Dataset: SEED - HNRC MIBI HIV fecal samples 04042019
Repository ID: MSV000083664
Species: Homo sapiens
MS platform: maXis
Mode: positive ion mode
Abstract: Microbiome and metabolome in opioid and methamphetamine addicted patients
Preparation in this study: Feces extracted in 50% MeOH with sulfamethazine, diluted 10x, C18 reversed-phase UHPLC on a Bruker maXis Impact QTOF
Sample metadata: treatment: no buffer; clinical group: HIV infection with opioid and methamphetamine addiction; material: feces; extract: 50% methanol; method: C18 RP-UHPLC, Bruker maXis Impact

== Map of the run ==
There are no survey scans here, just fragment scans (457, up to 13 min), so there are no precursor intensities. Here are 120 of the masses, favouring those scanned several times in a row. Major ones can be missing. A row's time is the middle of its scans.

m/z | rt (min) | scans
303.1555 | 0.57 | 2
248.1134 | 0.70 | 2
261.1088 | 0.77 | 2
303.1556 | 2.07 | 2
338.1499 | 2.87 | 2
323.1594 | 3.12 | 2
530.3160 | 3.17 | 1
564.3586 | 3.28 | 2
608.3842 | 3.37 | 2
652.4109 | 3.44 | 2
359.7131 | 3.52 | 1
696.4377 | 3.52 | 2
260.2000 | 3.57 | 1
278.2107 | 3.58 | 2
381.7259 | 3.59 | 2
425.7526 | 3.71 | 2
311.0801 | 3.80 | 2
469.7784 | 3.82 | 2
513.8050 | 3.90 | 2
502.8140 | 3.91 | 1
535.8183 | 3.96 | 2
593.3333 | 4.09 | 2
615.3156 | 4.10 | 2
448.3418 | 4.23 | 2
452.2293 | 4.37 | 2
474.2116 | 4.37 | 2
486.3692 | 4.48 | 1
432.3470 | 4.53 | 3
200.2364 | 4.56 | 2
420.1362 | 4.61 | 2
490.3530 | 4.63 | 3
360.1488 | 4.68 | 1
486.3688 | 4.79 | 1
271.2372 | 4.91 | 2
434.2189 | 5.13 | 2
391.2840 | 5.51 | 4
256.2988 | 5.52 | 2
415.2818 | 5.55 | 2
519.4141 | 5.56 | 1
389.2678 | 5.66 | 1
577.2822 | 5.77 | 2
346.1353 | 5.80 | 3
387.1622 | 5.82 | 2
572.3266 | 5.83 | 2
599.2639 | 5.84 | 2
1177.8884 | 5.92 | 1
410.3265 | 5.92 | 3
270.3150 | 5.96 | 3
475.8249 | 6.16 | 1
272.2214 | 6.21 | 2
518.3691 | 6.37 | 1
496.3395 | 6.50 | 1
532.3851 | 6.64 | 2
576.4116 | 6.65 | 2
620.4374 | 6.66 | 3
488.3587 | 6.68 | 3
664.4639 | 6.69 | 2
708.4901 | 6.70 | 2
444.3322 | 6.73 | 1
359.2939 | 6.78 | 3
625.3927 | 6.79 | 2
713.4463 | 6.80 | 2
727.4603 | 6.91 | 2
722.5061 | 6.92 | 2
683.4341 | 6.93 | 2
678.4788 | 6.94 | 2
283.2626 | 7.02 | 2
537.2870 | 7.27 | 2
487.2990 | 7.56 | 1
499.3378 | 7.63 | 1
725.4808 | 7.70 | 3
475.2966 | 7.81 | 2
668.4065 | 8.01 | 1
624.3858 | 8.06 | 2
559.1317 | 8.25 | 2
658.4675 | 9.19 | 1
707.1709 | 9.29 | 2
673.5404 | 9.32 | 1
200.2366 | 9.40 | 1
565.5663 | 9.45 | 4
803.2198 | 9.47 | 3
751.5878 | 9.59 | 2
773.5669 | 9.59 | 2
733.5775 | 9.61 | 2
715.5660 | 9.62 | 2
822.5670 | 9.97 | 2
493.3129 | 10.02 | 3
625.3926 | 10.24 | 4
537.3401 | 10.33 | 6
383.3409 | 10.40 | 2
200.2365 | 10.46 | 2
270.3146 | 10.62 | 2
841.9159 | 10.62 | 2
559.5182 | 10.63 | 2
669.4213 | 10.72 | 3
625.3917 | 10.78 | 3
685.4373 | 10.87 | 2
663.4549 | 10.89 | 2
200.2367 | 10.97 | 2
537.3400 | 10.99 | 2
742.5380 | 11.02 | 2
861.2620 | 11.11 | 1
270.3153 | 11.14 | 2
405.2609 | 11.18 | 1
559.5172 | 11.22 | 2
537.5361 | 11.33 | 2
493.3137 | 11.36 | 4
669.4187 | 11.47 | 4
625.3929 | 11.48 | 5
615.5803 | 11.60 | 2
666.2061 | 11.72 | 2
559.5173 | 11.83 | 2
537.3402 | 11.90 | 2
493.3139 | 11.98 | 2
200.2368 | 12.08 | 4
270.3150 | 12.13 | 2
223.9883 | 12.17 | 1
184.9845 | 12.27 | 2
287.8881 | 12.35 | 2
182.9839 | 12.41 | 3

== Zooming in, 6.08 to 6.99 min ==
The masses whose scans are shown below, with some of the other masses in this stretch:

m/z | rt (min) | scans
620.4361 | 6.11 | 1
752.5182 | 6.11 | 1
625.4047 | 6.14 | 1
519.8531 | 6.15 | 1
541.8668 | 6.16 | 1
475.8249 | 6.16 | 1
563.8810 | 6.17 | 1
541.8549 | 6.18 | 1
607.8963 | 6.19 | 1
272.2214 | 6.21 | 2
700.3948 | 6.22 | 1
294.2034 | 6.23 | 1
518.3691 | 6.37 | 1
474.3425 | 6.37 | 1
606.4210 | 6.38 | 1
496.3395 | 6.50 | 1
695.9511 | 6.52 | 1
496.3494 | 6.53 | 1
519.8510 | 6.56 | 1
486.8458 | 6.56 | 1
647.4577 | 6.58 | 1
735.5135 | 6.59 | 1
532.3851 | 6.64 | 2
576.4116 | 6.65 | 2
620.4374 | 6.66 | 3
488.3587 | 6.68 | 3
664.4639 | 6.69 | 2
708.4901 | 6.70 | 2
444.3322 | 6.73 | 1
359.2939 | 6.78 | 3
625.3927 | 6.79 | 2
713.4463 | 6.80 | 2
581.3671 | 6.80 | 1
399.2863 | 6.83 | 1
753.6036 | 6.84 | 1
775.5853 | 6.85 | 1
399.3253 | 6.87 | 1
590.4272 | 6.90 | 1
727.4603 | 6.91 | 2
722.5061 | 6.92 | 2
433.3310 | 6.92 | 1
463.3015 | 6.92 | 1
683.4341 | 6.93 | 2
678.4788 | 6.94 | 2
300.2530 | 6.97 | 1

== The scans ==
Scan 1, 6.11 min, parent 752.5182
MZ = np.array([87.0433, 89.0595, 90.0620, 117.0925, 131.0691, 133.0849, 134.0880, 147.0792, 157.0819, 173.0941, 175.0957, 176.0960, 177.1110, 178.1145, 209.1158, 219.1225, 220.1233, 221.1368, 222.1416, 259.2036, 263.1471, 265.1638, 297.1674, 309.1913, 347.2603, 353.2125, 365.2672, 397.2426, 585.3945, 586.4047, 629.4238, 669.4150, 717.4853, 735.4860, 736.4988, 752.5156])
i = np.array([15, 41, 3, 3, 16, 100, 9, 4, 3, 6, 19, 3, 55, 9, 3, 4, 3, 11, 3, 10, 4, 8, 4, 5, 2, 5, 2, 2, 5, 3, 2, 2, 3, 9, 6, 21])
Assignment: Ion C38H74NO13+, likely [M+NH4]+ of C38H70O13; structure open.
Ranked candidates for C38H70O13 [M+NH4]+:
48% CC(C)(C)CC(C)(C)c1ccc(OCCOCCOCCOCCOCCOCCOCCOCCOCCOCCOCCOCCO)cc1
7% CCCCCCCCc1ccc(OCCOCCOCCOCCOCCOCCOCCOCCOCCOCCOCCOCCO)cc1
45% none of these
Peak formulas, by exact mass:
752.5156: C38H74NO13+ (precursor)
735.4860: C38H71O13+ (loss of NH3)
265.1638: C12H25O6+
259.2036: C18H27O+
221.1368: C10H21O5+
219.1225: C10H19O5+
177.1110: C8H17O4+
175.0957: C8H15O4+
173.0941: C12H13O+
147.0792: C10H11O+
133.0849: C6H13O3+
131.0691: C6H11O3+
89.0595: C4H9O2+
87.0433: C4H7O2+

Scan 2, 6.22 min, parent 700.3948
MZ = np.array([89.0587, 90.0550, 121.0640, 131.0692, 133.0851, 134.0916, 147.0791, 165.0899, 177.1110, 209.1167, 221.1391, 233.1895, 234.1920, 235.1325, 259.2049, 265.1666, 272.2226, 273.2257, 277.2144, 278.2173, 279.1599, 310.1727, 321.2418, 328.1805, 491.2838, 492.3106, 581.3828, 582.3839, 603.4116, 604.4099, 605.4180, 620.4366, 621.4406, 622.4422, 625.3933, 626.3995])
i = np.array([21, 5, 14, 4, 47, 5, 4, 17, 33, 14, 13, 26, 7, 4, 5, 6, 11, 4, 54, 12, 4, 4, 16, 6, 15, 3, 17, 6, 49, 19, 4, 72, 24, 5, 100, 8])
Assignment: Ion C32H62NO13S+, likely [M+NH4]+ of C32H58O13S; structure open.
Ranked candidates for C32H58O13S [M+NH4]+:
12% CC(C)(C)CC(C)(C)c1ccc(OCCOCCOCCOCCOCCOCCOCCOCCOCCOS(=O)(=O)O)cc1 (in silico)
4% CCCCCCCCc1cccc(OCCOCCOCCOCCOCCOCCOCCOCCOCCOS(=O)(=O)O)c1
84% none of these
Peak formulas, by exact mass:
625.3933: C31H61O10S+ (loss of CHNO3)
491.2838: C24H43O10+
321.2418: C20H33O3+
277.2144: C18H29O2+
259.2049: C18H27O+
233.1895: C16H25O+
221.1391: C13H19NO2+•
209.1167: C12H17O3+
177.1110: C8H17O4+
165.0899: C10H13O2+
133.0851: C6H13O3+
131.0692: C6H11O3+
121.0640: C8H9O+
89.0587: C4H9O2+

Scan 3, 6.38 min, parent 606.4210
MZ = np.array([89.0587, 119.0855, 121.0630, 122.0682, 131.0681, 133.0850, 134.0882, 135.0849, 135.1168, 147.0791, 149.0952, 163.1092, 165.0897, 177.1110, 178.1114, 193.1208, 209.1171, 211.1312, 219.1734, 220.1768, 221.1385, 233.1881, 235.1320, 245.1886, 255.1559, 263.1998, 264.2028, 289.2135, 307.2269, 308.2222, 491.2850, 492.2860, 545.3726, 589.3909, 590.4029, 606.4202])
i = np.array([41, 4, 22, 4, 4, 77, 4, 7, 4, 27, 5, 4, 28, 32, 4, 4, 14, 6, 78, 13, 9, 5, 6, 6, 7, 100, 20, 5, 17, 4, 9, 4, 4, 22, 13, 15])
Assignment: Ion C31H60NO10+, likely [M+NH4]+ of C31H56O10; structure open.
Ranked candidates for C31H56O10 [M+NH4]+:
11% CCCCCCCc1ccc(OCCOCCOCCOCCOCCOCCOCCOCCOCCO)cc1 (in silico)
6% CC(C)CC(C)(C)c1ccc(OCCOCCOCCOCCOCCOCCOCCOCCOCCO)cc1 (in silico)
83% none of these
Peak formulas, by exact mass:
606.4202: C31H60NO10+ (precursor)
589.3909: C31H57O10+ (loss of NH3)
307.2269: C22H29N+•
289.2135: C19H29O2+
263.1998: C17H27O2+
245.1886: C17H25O+
235.1320: C14H19O3+
233.1881: C16H25O+
219.1734: C15H23O+
211.1312: C12H19O3+
209.1171: C12H17O3+
193.1208: C12H17O2+
177.1110: C8H17O4+
165.0897: C10H13O2+
149.0952: C10H13O+
147.0791: C10H11O+
133.0850: C6H13O3+
119.0855: C9H11+
89.0587: C4H9O2+

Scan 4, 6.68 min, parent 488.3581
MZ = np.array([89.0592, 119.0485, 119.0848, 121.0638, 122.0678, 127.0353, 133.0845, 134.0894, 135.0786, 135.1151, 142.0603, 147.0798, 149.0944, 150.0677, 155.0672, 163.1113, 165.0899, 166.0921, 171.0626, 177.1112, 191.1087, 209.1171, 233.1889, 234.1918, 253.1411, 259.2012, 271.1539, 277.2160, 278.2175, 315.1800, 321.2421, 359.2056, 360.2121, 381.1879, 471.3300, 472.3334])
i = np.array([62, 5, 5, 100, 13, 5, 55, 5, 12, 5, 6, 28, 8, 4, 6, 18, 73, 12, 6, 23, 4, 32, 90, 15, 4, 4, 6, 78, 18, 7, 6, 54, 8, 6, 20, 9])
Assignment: Ion C26H50NO7+, likely [M+NH4]+ of C26H46O7; structure open. Likely class: Benzene and substituted derivatives.
Ranked candidates for C26H46O7 [M+NH4]+:
63% CC(C)(C)CC(C)(C)c1ccc(OCCOCCOCCOCCOCCOCCO)cc1
37% none of these
Peak formulas, by exact mass:
471.3300: C26H47O7+ (loss of NH3)
359.2056: C18H31O7+
315.1800: C16H27O6+
233.1889: C16H25O+
165.0899: C10H13O2+
163.1113: C11H15O+
149.0944: C10H13O+
147.0798: C10H11O+
135.1151: C10H15+
121.0638: C8H9O+
119.0848: C9H11+
119.0485: C8H7O+

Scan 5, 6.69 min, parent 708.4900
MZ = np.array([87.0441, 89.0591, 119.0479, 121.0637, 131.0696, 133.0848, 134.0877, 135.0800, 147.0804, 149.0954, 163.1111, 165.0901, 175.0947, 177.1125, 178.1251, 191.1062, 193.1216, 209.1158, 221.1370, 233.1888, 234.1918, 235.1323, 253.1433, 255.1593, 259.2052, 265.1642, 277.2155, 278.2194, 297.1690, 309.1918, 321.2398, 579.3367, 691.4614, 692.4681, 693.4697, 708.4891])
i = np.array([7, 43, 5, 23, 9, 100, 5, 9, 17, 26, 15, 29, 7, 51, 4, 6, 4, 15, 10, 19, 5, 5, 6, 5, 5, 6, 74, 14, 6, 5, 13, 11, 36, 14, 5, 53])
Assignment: Ion C36H70NO12+, likely [M+NH4]+ of C36H66O12; structure open.
Ranked candidates for C36H66O12 [M+NH4]+:
44% Octoxynol-11, CC(C)(C)CC(C)(C)c1ccc(OCCOCCOCCOCCOCCOCCOCCOCCOCCOCCOCCO)cc1
20% CCCCCCCCc1ccc(OCCOCCOCCOCCOCCOCCOCCOCCOCCOCCOCCO)cc1
36% none of these
Peak formulas, by exact mass:
708.4891: C36H70NO12+ (precursor)
691.4614: C36H67O12+ (loss of NH3)
579.3367: C28H51O12+
321.2398: C20H33O3+
297.1690: C16H25O5+
277.2155: C18H29O2+
265.1642: C12H25O6+
259.2052: C18H27O+
235.1323: C14H19O3+
233.1888: C16H25O+
221.1370: C10H21O5+
209.1158: C12H17O3+
191.1062: C12H15O2+
175.0947: C8H15O4+
165.0901: C10H13O2+
163.1111: C11H15O+
149.0954: C10H13O+
147.0804: C10H11O+
135.0800: C9H11O+
133.0848: C6H13O3+
131.0696: C6H11O3+
121.0637: C8H9O+
119.0479: C8H7O+
89.0591: C4H9O2+
87.0441: C4H7O2+

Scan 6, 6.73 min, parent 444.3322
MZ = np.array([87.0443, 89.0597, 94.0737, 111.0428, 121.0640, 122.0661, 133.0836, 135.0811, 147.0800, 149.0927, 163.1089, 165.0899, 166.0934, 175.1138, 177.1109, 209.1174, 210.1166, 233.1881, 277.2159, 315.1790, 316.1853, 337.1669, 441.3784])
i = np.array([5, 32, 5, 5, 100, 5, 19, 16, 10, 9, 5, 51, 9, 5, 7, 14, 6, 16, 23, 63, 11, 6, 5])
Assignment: [M+NH4]+ of C24H42O6; best candidate, uncertain: CC(C)(C)CC(C)(C)c1ccc(OCCOCCOCCOCCOCCO)cc1. Likely class: Benzene and substituted derivatives.
Ranked candidates for C24H42O6 [M+NH4]+:
67% CC(C)(C)CC(C)(C)c1ccc(OCCOCCOCCOCCOCCO)cc1
4% CCCCCC(C)(C)c1ccc(OCCOCCOCCOCCOCCO)cc1
29% none of these
Peak formulas, by exact mass:
315.1790: C16H27O6+
233.1881: C16H25O+
165.0899: C10H13O2+
147.0800: C10H11O+
121.0640: C8H9O+
111.0428: C6H7O2+
87.0443: C4H7O2+

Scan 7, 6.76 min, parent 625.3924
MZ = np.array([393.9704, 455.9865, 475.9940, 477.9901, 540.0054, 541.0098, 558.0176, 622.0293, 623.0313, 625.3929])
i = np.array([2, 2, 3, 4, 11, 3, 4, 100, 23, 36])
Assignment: Composition C32H58NaO10+; not identified further. This ion alone may not settle the call. Some main peaks are unassigned, so the spectrum may be mixed.

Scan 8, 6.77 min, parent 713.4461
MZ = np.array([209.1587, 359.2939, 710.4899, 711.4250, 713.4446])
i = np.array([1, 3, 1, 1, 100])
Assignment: Ion formula probably C36H66NaO12+. This scan alone may not settle the call.
Ranked candidates for C36H66O12 [M+Na]+:
34% Octoxynol-11, CC(C)(C)CC(C)(C)c1ccc(OCCOCCOCCOCCOCCOCCOCCOCCOCCOCCOCCO)cc1
66% none of these
Peak formulas, by exact mass:
713.4446: C36H66NaO12+ (precursor)
359.2939: C24H39O2+

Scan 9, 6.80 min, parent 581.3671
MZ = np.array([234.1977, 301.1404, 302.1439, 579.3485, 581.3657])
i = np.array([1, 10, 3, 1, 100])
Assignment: Ion C30H54NaO9+, likely [M+Na]+ of C30H54O9; structure open. This ion alone may not settle the call.

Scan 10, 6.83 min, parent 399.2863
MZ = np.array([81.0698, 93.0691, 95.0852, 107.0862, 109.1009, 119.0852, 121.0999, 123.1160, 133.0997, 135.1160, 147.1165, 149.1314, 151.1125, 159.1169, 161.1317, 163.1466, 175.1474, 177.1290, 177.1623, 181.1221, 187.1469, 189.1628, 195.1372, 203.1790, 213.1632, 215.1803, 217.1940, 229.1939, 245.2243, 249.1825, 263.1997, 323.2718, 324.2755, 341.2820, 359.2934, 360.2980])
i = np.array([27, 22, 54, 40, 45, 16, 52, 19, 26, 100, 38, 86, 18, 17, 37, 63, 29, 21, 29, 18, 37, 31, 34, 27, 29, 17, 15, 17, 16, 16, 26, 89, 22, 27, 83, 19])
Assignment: [M+Na]+ of Lithocholic acid (C24H40O3); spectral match. CC(CCC(=O)O)C1CCC2C3CCC4CC(O)CCC4(C)C3CCC12C. Belongs to Lipids and lipid-like molecules > Steroids and steroid derivatives.
Peak formulas, by exact mass:
359.2934: C24H39O2+ (loss of HNaO)
341.2820: C24H37O+
323.2718: C24H35+
263.1997: C17H27O2+
249.1825: C16H25O2+
245.2243: C18H29+
229.1939: C17H25+
217.1940: C16H25+
213.1632: C16H21+
203.1790: C15H23+
195.1372: C12H19O2+
189.1628: C14H21+
187.1469: C14H19+
181.1221: C11H17O2+
177.1623: C13H21+
175.1474: C13H19+
163.1466: C12H19+
161.1317: C12H17+
159.1169: C12H15+
149.1314: C11H17+
147.1165: C11H15+
135.1160: C10H15+
133.0997: C10H13+
123.1160: C9H15+
121.0999: C9H13+
119.0852: C9H11+
109.1009: C8H13+
95.0852: C7H11+

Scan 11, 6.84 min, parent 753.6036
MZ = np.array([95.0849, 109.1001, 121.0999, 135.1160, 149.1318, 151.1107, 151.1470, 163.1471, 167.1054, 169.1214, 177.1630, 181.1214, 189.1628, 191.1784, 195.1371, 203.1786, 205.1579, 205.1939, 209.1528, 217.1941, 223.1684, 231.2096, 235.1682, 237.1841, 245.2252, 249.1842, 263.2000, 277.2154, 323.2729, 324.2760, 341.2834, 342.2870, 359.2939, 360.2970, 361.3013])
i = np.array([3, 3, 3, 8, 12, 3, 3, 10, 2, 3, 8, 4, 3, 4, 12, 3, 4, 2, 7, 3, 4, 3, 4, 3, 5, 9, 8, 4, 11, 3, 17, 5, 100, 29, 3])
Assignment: Composition C48H81O6+; not identified further. Likely class: Steroids and steroid derivatives.
Peak formulas, by exact mass:
359.2939: C24H39O2+
341.2834: C24H37O+
323.2729: C24H35+
263.2000: C17H27O2+
249.1842: C16H25O2+
245.2252: C18H29+
223.1684: C14H23O2+
209.1528: C13H21O2+
195.1371: C12H19O2+
181.1214: C11H17O2+
177.1630: C13H21+
163.1471: C12H19+
149.1318: C11H17+
135.1160: C10H15+

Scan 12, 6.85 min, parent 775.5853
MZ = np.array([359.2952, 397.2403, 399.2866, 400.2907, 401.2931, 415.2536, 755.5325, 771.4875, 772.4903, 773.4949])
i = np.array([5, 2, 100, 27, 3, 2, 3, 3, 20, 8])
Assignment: Elutes with scan 10, and the two masses fit one molecule, C24H40O3, as [M+Na]+ there and [2M+Na]+ here. The ion is then C48H80NaO6+.

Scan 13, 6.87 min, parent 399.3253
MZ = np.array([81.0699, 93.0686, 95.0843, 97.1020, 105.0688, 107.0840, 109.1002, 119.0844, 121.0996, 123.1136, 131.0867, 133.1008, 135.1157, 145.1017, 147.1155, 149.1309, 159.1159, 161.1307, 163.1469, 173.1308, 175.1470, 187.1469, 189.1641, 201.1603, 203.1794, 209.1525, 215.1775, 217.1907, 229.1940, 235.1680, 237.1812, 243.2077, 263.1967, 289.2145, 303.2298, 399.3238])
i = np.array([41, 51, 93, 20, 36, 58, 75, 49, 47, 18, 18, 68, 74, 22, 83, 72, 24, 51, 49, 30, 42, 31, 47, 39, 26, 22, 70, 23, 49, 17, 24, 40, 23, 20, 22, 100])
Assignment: Ion C27H43O2+, likely [M+H-2H2O]+ of C27H46O4; structure open. Likely class: Steroids and steroid derivatives.
Ranked candidates:
21% 3beta,7beta-Dihydroxy-5beta-cholestan-26-oic acid, CC(CCCC(C)C1CCC2C3C(O)CC4CC(O)CCC4(C)C3CCC12C)C(=O)O as [M+H-2H2O]+
20% 3-hydroxy-5-cholestenoic acid, CC(CCCC(C)C1CCC2C3CC=C4CC(O)CCC4(C)C3CCC12C)C(=O)O as [M+H-H2O]+
59% none of these
Peak formulas, by exact mass:
399.3238: C27H43O2+ (precursor)
303.2298: C20H31O2+ (loss of C7H12)
289.2145: C19H29O2+
235.1680: C15H23O2+
229.1940: C17H25+
215.1775: C16H23+
209.1525: C13H21O2+
187.1469: C14H19+
175.1470: C13H19+
173.1308: C13H17+
163.1469: C12H19+
161.1307: C12H17+
159.1159: C12H15+
149.1309: C11H17+
147.1155: C11H15+
135.1157: C10H15+
133.1008: C10H13+
121.0996: C9H13+
119.0844: C9H11+
109.1002: C8H13+
107.0840: C8H11+
105.0688: C8H9+
95.0843: C7H11+
93.0686: C7H9+
81.0699: C6H9+

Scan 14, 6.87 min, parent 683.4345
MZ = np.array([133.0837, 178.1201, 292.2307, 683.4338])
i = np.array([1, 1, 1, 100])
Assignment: Ion formula probably C35H64NaO11+. This ion alone may not settle the call.

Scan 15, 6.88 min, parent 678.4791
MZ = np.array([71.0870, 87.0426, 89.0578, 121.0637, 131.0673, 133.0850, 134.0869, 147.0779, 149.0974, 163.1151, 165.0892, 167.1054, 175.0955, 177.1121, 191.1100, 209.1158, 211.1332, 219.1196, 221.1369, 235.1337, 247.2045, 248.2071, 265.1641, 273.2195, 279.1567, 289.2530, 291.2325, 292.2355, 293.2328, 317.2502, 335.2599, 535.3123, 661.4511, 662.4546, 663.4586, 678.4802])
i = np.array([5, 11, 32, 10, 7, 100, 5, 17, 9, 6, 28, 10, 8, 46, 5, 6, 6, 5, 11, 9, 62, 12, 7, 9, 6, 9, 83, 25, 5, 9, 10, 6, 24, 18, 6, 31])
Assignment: [M+NH4]+ of C35H64O11; a weak lead is CCCCCCCCCc1ccc(OCCOCCOCCOCCOCCOCCOCCOCCOCCOCCO)cc1 or something close to it.
Ranked candidates for C35H64O11 [M+NH4]+:
27% CCCCCCCCCc1ccc(OCCOCCOCCOCCOCCOCCOCCOCCOCCOCCO)cc1
16% CCCCCCC(C)(C)c1ccc(OCCOCCOCCOCCOCCOCCOCCOCCOCCOCCO)cc1
4% CC(C)CC(C)CC(C)c1ccc(OCCOCCOCCOCCOCCOCCOCCOCCOCCOCCO)cc1
53% none of these
Peak formulas, by exact mass:
678.4802: C35H68NO11+ (precursor)
661.4511: C35H65O11+ (loss of NH3)
335.2599: C24H33N+•
279.1567: C16H23O4+
273.2195: C19H29O+
265.1641: C12H25O6+
247.2045: C17H27O+
221.1369: C10H21O5+
209.1158: C12H17O3+
175.0955: C8H15O4+
167.1054: C10H15O2+
165.0892: C10H13O2+
133.0850: C6H13O3+
121.0637: C8H9O+
87.0426: C4H7O2+

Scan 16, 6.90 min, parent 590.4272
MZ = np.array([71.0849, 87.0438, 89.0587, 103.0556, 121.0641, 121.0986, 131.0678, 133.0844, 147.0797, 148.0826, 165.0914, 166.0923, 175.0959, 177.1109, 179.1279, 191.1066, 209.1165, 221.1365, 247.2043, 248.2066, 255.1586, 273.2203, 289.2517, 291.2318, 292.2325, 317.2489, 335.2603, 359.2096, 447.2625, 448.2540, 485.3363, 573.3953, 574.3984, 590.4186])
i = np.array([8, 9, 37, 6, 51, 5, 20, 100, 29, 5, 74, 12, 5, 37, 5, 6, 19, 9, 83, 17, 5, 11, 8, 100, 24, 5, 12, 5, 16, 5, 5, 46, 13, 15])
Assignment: Composition C31H60NO9+; not identified further. Likely class: Phenol ethers.
Peak formulas, by exact mass:
590.4186: C31H60NO9+ (precursor)
573.3953: C31H57O9+ (loss of NH3)
289.2517: C20H33O+
273.2203: C19H29O+
255.1586: C14H23O4+
247.2043: C17H27O+
209.1165: C12H17O3+
175.0959: C8H15O4+
147.0797: C10H11O+
121.0641: C8H9O+
87.0438: C4H7O2+
71.0849: C5H11+

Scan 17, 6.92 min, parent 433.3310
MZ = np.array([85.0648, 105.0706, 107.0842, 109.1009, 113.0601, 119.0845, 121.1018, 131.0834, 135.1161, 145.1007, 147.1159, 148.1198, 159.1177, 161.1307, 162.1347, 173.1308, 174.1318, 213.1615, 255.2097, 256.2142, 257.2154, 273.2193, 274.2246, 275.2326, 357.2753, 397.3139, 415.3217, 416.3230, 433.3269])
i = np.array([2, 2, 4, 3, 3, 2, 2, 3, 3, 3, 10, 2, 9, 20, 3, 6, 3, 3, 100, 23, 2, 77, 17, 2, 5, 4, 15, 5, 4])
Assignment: [M+H]+ of C27H44O4; a weak lead is Barbourgenin, CC1C2C(CC3C4CCC5CC(O)CCC5(C)C4CCC32C)OC12CCC(CO)CO2 or something close to it.
Peak formulas, by exact mass:
433.3269: C27H45O4+ (precursor)
357.2753: C24H37O2+ (loss of C3H8O2)
273.2193: C19H29O+
255.2097: C19H27+
173.1308: C13H17+
161.1307: C12H17+
147.1159: C11H15+

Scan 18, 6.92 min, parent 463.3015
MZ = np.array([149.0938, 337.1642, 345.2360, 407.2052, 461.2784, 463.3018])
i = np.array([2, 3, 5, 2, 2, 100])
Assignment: Ion formula probably C25H44NaO6+. This scan alone may not settle the call.

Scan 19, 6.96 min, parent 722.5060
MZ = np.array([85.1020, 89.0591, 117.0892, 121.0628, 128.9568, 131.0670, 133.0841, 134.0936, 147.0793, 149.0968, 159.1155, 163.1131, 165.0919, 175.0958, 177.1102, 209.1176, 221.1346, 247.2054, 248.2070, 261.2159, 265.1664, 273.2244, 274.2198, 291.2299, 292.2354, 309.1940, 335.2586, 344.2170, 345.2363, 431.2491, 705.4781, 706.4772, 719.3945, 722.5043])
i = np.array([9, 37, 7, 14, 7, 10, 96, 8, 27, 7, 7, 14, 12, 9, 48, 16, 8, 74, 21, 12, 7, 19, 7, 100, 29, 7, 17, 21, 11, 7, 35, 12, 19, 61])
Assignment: [M+NH4]+ of C37H68O12; best candidate, uncertain: CCCCCCCCCc1ccc(OCCOCCOCCOCCOCCOCCOCCOCCOCCOCCOCCO)cc1.
Ranked candidates for C37H68O12 [M+NH4]+:
60% CCCCCCCCCc1ccc(OCCOCCOCCOCCOCCOCCOCCOCCOCCOCCOCCO)cc1
40% none of these
Peak formulas, by exact mass:
722.5043: C37H72NO12+ (precursor)
335.2586: C24H33N+•
291.2299: C19H31O2+
247.2054: C17H27O+
177.1102: C8H17O4+
175.0958: C8H15O4+
159.1155: C12H15+
147.0793: C10H11O+
89.0591: C4H9O2+

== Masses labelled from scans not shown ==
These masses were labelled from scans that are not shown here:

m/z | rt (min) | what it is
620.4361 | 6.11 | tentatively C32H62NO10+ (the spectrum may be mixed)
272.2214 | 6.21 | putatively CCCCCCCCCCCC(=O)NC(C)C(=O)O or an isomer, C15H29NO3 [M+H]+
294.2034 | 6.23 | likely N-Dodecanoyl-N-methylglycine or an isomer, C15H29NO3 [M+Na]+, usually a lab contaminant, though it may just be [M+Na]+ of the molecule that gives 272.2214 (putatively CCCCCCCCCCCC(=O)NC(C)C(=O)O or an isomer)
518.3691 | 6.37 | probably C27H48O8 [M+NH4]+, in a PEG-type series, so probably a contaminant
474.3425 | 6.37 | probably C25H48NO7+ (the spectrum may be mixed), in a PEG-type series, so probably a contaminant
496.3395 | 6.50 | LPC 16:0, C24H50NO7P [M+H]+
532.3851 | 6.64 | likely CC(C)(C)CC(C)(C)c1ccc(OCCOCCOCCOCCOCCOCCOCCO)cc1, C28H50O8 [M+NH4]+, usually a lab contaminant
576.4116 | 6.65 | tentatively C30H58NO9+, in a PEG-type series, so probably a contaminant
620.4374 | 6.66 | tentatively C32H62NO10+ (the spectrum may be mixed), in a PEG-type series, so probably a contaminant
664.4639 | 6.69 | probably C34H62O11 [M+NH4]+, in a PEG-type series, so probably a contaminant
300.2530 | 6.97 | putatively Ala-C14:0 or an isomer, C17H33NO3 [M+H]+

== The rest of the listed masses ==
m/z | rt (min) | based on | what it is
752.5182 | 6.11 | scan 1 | probably C38H70O13 [M+NH4]+
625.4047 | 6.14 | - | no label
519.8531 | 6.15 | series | probably an ethoxylated polymer, one of a series 44.026 Da apart in neutral mass
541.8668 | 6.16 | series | probably an ethoxylated polymer, one of a series 44.026 Da apart in neutral mass
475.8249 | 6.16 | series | probably an ethoxylated polymer, one of a series 44.026 Da apart in neutral mass
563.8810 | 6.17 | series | probably an ethoxylated polymer, one of a series 44.026 Da apart in neutral mass
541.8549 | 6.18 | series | probably an ethoxylated polymer, one of a series 44.026 Da apart in neutral mass
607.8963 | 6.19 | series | probably an ethoxylated polymer, one of a series 44.026 Da apart in neutral mass
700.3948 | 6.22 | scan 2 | probably C32H58O13S [M+NH4]+
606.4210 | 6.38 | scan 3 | probably C31H56O10 [M+NH4]+, in a PEG-type series, so probably a contaminant
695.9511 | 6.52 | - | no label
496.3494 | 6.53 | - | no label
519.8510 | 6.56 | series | probably an ethoxylated polymer, one of a series 44.026 Da apart in neutral mass
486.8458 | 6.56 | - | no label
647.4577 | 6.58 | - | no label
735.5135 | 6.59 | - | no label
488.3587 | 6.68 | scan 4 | probably C26H46O7 [M+NH4]+, in a PEG-type series, so probably a contaminant
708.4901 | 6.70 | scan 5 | probably C36H66O12 [M+NH4]+, in a PEG-type series, so probably a contaminant
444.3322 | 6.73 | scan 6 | tentatively CC(C)(C)CC(C)(C)c1ccc(OCCOCCOCCOCCOCCO)cc1, C24H42O6 [M+NH4]+, usually a lab contaminant
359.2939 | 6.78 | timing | probably [M+H-H2O]+ of the molecule that gives 399.2863 (putatively Lithocholic acid)
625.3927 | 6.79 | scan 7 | probably C32H58NaO10+ (the spectrum may be mixed)
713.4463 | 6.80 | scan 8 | tentatively C36H66NaO12+
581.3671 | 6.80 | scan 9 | probably C30H54O9 [M+Na]+
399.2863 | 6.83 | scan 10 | putatively Lithocholic acid, C24H40O3 [M+Na]+
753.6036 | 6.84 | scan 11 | C48H81O6+
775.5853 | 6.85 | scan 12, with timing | probably [2M+Na]+ of the molecule that gives 399.2863 (putatively Lithocholic acid)
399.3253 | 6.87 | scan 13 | probably C27H46O4 [M+H-2H2O]+
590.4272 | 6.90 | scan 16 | C31H60NO9+
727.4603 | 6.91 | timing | probably [M+Na]+ of the molecule that gives 722.5061 (C37H68O12), usually a lab contaminant
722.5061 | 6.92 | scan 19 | tentatively CCCCCCCCCc1ccc(OCCOCCOCCOCCOCCOCCOCCOCCOCCOCCOCCO)cc1, C37H68O12 [M+NH4]+, usually a lab contaminant
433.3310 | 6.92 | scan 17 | tentatively Barbourgenin or an isomer, C27H44O4 [M+H]+
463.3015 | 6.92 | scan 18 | tentatively C25H44NaO6+
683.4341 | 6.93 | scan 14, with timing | probably [M+Na]+ of the molecule that gives 678.4788 (C35H64O11), usually a lab contaminant
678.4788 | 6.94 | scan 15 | tentatively CCCCCCCCCc1ccc(OCCOCCOCCOCCOCCOCCOCCOCCOCCOCCO)cc1 or an isomer, C35H64O11 [M+NH4]+, usually a lab contaminant

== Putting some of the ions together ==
- At 6.83 min, 3 masses probably come from one molecule, putatively Lithocholic acid (C24H40O3): 399.2863 [M+Na]+, 359.2939 [M+H-H2O]+ and 775.5853 [2M+Na]+.
- At 6.92 min, 2 masses probably come from one molecule, tentatively CCCCCCCCCc1ccc(OCCOCCOCCOCCOCCOCCOCCOCCOCCOCCOCCO)cc1 (C37H68O12), usually a lab contaminant: 722.5061 [M+NH4]+ and 727.4603 [M+Na]+.
- At 6.94 min, 2 masses probably come from one molecule, tentatively CCCCCCCCCc1ccc(OCCOCCOCCOCCOCCOCCOCCOCCOCCOCCO)cc1 or an isomer (C35H64O11), usually a lab contaminant: 678.4788 [M+NH4]+ and 683.4341 [M+Na]+.